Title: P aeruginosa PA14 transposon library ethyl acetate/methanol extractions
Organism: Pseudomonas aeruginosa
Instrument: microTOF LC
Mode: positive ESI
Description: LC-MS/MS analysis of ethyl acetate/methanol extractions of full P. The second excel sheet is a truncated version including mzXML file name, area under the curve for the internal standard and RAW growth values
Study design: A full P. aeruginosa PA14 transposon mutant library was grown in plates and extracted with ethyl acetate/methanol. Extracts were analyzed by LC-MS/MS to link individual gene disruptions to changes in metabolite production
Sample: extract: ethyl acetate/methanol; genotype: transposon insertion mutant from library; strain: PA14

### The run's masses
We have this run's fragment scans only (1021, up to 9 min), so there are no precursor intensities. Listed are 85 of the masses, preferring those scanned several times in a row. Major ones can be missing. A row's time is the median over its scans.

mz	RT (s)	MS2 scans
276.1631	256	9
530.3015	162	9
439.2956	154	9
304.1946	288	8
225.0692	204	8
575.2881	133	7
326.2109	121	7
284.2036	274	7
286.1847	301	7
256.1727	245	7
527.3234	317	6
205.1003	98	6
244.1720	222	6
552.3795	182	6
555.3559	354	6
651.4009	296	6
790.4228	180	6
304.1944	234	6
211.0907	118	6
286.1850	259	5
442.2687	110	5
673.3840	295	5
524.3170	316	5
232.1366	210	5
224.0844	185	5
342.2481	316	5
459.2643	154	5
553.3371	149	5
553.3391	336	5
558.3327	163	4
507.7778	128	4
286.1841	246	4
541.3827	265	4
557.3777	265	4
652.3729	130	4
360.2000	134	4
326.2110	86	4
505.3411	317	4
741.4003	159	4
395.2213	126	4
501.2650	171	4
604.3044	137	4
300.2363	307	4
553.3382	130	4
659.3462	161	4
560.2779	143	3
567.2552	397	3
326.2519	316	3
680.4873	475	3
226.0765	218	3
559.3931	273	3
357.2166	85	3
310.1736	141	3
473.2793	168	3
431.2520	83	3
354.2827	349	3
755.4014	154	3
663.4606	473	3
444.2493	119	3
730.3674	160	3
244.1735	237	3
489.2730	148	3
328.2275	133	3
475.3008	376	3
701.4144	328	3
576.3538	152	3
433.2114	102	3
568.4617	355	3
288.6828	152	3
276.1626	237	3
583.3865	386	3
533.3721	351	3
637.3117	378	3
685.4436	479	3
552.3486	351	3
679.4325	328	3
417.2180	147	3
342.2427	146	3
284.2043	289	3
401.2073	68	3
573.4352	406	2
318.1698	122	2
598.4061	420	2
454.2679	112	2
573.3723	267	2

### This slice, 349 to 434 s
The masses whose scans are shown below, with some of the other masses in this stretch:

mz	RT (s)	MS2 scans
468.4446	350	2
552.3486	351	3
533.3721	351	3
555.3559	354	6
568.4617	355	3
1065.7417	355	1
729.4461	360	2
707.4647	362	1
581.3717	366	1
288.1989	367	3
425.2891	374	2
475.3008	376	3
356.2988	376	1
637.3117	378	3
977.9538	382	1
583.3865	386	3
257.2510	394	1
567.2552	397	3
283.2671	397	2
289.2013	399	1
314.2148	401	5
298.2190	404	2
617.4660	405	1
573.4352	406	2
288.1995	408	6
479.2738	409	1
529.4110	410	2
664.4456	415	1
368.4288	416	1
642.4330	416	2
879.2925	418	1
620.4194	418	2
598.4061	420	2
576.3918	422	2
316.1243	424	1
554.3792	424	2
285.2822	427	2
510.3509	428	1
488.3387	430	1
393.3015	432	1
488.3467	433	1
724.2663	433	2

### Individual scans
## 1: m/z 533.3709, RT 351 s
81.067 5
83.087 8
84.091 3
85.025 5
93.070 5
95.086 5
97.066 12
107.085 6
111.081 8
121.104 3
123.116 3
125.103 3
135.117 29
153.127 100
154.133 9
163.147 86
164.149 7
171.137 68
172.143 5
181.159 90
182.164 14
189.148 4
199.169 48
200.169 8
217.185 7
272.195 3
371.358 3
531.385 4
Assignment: Fragments: 181.159 C12H21O+, 153.127 C10H17O+. [M+H]+ of C28H52O9; a weak lead is CCCCCCCCCC(CC(=O)OC(CCCCCCC)CC(=O)O)OC1OC(C)C(O)C(O)C1O or something close to it. Confidence 0.52. Class: Fatty Acyls.
Chance of each structure for C28H52O9 [M+H]+: CCCCCCCCCC(CC(=O)OC(CCCCCCC)CC(=O)O)OC1OC(C)C(O)C(O)C1O, p=0.26; CCCCCCCCCC(CC(=O)O)OC(=O)CC(CCCCCCC)OC1OC(C)C(O)C(O)C1O, p=0.18; something else, p=0.56

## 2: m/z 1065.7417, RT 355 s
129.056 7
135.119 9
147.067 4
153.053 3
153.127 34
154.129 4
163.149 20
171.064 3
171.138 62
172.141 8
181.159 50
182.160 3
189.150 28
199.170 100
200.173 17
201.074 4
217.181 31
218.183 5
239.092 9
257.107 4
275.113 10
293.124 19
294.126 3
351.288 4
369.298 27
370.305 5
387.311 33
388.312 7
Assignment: Appears at about the same time as scan 1, and together they fit one molecule, C28H52O9, as [M+H]+ there and [2M+H]+ here. From this scan alone: [2M+H]+ of C28H52O9; a weak lead is CCCCCCCCCCCC(CC(=O)OC(CCCCC)CC(=O)O)OC1OC(C)C(O)C(O)C1O or something close to it. This ion alone may not settle the call. Confidence 0.51.

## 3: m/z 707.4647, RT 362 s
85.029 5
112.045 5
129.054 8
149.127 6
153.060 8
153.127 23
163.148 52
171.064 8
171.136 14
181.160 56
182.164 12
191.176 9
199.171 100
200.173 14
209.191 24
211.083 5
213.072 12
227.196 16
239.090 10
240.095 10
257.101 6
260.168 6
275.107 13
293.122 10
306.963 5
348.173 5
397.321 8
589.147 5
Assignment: Ion formula probably C36H67O13+. A better scan would help confirm this. Confidence 0.59.
Chance of each structure for C36H66O13 [M+H]+: CCCCCCCCCC(CC(=O)O)OC(=O)CC(CCCCCCCCC)OC1OC(C)C(O)C(O)C1OC1OC(C)C(O)C(O)C1O, p=0.11; something else, p=0.89

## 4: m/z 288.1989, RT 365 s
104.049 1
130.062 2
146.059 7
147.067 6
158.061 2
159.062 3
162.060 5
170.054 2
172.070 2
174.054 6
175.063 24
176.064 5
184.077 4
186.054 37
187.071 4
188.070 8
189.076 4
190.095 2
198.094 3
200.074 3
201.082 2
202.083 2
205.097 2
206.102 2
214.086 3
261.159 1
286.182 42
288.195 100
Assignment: Fragment formulas: 188.070 C11H10NO2+, 174.054 C10H8NO2+, 158.061 C10H8NO+, 146.059 C9H8NO+. Composition C18H26NO2+; not identified further.

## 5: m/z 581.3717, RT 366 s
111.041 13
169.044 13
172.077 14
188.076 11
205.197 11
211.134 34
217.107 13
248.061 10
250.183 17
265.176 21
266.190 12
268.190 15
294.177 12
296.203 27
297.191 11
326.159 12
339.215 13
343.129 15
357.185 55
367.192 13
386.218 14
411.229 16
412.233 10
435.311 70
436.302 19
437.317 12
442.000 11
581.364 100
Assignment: Mass differences fit C6H10O4 to 435.311. C30H54NaO9+; most likely C30H54O9 as [M+Na]+. No structure assigned. Confidence 0.88. Class: Fatty Acyls. A better scan would help confirm this.
Chance of each structure for C30H54O9 [M+Na]+: CCCCCCCC=CC(CC(=O)O)OC(=O)CC(CCCCCCCCC)OC1OC(C)C(O)C(O)C1O (in silico), p=0.11; CCCCCCC=CCCCC(CC(=O)OC(CCCCCCC)CC(=O)O)OC1OC(C)C(O)C(O)C1O, p=0.04; something else, p=0.85

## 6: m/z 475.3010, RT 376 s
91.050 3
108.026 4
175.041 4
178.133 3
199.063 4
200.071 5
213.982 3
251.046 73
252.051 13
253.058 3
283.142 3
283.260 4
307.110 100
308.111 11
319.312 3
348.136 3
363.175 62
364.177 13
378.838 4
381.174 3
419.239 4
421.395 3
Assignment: Assigned product ions: 363.175 C20H28O4P+, 307.110 C16H20O4P+. C28H44O4P+; most likely C28H43O4P as [M+H]+. No structure assigned. Confidence 0.88. Class: Organic phosphoric acids and derivatives.

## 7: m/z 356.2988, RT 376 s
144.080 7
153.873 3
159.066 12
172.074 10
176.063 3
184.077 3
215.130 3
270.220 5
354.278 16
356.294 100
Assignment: Ion formula probably C24H38NO+. A better scan would help confirm this.

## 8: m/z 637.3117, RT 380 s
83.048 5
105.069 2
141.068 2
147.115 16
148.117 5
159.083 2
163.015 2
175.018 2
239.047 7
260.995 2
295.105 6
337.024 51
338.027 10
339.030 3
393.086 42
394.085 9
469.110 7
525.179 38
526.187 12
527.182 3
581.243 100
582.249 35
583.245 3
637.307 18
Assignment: Mass differences fit C4H8 to 581.243. Peaks explained: 581.243 C29H43O8P2+, 525.179 C25H35O8P2+, 393.086 C15H23O8P2+, 147.115 C11H15+. Ion formula probably C33H51O8P2+. Confidence 0.58.
Chance of each structure for C33H50O8P2 [M+H]+: CC(C)(C)c1ccc(OP2(=O)OCC3(CO2)COP(=O)(Oc2ccc(C(C)(C)C)cc2C(C)(C)C)OC3)c(C(C)(C)C)c1, p=0.47; something else, p=0.53

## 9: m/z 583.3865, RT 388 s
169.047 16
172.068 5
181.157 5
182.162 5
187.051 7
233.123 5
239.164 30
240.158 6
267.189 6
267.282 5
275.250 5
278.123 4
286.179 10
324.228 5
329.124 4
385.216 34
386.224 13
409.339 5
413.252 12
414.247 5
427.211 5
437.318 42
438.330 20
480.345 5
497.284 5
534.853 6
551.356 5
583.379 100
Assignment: Mass differences fit CH4O to 551.356. C30H56NaO9+; most likely C30H56O9 as [M+Na]+. No structure assigned. A better scan would help confirm this. Confidence 0.76.
Chance of each structure for C30H56O9 [M+Na]+: CCCCCCCCCC(CC(=O)O)OC(=O)CC(CCCCCCCCC)OC1OC(C)C(O)C(O)C1O, p=0.36; something else, p=0.64

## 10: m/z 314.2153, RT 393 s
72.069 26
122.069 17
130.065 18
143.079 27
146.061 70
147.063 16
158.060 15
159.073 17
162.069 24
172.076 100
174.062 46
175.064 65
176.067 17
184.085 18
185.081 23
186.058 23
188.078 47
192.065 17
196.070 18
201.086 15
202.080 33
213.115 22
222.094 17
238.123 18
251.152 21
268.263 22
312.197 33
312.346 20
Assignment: Ion formula probably C20H28NO2+. A better scan would help confirm this.

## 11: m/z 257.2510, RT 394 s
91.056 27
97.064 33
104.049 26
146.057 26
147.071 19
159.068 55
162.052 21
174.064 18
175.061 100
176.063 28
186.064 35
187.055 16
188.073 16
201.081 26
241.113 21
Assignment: Ion formula probably C16H33O2+. A better scan would help confirm this. Some main peaks are unassigned, so the spectrum may be mixed.

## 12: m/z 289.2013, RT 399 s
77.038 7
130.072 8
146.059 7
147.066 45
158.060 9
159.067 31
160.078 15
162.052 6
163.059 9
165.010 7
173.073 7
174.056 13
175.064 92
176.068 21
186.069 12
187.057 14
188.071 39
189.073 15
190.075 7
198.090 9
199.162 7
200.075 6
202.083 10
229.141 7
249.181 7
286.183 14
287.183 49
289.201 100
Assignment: Ion formula probably C18H26NO2+. What was isolated is the M+1 isotope of that ion. Confidence 0.82.

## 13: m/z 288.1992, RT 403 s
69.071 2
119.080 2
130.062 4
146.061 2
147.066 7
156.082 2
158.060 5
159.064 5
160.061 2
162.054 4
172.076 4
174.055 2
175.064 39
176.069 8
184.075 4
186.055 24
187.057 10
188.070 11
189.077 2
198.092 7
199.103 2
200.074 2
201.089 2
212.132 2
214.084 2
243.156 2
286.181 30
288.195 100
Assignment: Fragments: 188.070 C11H10NO2+, 172.076 C11H10NO+, 158.060 C10H8NO+. Composition C18H26NO2+; not identified further.

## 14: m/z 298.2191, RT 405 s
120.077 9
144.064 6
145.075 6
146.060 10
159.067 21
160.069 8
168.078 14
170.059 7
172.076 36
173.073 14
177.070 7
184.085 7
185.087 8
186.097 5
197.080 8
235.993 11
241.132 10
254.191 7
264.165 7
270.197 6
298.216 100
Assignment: Ion formula probably C20H28NO+. A better scan would help confirm this.

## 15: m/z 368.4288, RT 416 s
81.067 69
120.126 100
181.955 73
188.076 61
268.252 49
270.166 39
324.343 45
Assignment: Ion formula probably C25H54N+. A better scan would help confirm this.

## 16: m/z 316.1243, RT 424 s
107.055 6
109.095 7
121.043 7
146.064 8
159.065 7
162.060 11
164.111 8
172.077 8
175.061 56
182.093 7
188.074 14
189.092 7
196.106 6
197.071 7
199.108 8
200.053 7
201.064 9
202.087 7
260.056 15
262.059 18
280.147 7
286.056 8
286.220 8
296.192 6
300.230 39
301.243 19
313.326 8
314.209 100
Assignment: Ion formula probably C17H19ClN3O+. A better scan would help confirm this.

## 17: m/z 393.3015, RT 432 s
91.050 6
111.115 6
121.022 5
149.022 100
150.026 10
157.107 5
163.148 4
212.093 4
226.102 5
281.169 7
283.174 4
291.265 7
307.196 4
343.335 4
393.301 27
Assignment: Ion formula probably C22H42NaO4+. A better scan would help confirm this.

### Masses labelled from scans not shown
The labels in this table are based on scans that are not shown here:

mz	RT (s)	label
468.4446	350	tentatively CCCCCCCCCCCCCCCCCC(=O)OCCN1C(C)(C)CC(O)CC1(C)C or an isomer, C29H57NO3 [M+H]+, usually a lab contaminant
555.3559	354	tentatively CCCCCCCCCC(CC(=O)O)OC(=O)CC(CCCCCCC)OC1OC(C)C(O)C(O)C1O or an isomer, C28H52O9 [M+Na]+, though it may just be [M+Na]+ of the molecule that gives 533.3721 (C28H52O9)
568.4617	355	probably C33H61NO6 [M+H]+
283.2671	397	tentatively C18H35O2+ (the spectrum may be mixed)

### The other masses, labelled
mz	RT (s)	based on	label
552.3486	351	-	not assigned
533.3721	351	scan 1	tentatively CCCCCCCCCC(CC(=O)OC(CCCCCCC)CC(=O)O)OC1OC(C)C(O)C(O)C1O or an isomer, C28H52O9 [M+H]+
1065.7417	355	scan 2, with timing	tentatively CCCCCCCCCCCC(CC(=O)OC(CCCCC)CC(=O)O)OC1OC(C)C(O)C(O)C1O or an isomer, C28H52O9 [2M+H]+, though it may just be [2M+H]+ of the molecule that gives 533.3721 (C28H52O9)
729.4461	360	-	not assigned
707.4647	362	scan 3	tentatively C36H67O13+
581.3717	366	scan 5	probably C30H54O9 [M+Na]+
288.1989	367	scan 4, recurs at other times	probably C18H26NO2+ (perhaps background, or a peak's tail)
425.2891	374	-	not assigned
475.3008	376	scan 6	probably C28H43O4P [M+H]+
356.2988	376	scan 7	tentatively C24H38NO+
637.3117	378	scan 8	tentatively C33H51O8P2+
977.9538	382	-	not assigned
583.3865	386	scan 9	probably C30H56O9 [M+Na]+
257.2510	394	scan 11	tentatively C16H33O2+ (the spectrum may be mixed)
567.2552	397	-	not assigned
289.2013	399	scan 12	perhaps an isotope peak of C18H26NO2+
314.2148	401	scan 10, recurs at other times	tentatively C20H28NO2+ (perhaps background, or a peak's tail)
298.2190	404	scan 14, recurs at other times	tentatively C20H28NO+ (perhaps background, or a peak's tail)
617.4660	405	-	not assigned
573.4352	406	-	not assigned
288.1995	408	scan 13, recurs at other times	probably C18H26NO2+ (perhaps background, or a peak's tail)
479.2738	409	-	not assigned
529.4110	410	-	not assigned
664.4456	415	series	probably an ethoxylated polymer, in a series with steps of C2H4O
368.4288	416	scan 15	tentatively C25H54N+
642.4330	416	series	probably an ethoxylated polymer, in a series with steps of C2H4O
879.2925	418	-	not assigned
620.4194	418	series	probably an ethoxylated polymer, in a series with steps of C2H4O
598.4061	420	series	probably an ethoxylated polymer, in a series with steps of C2H4O
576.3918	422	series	probably an ethoxylated polymer, in a series with steps of C2H4O
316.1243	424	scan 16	tentatively C17H19ClN3O+
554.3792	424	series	probably an ethoxylated polymer, in a series with steps of C2H4O
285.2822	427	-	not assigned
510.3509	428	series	probably an ethoxylated polymer, in a series with steps of C2H4O
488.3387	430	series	probably an ethoxylated polymer, in a series with steps of C2H4O
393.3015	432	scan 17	tentatively C22H42NaO4+
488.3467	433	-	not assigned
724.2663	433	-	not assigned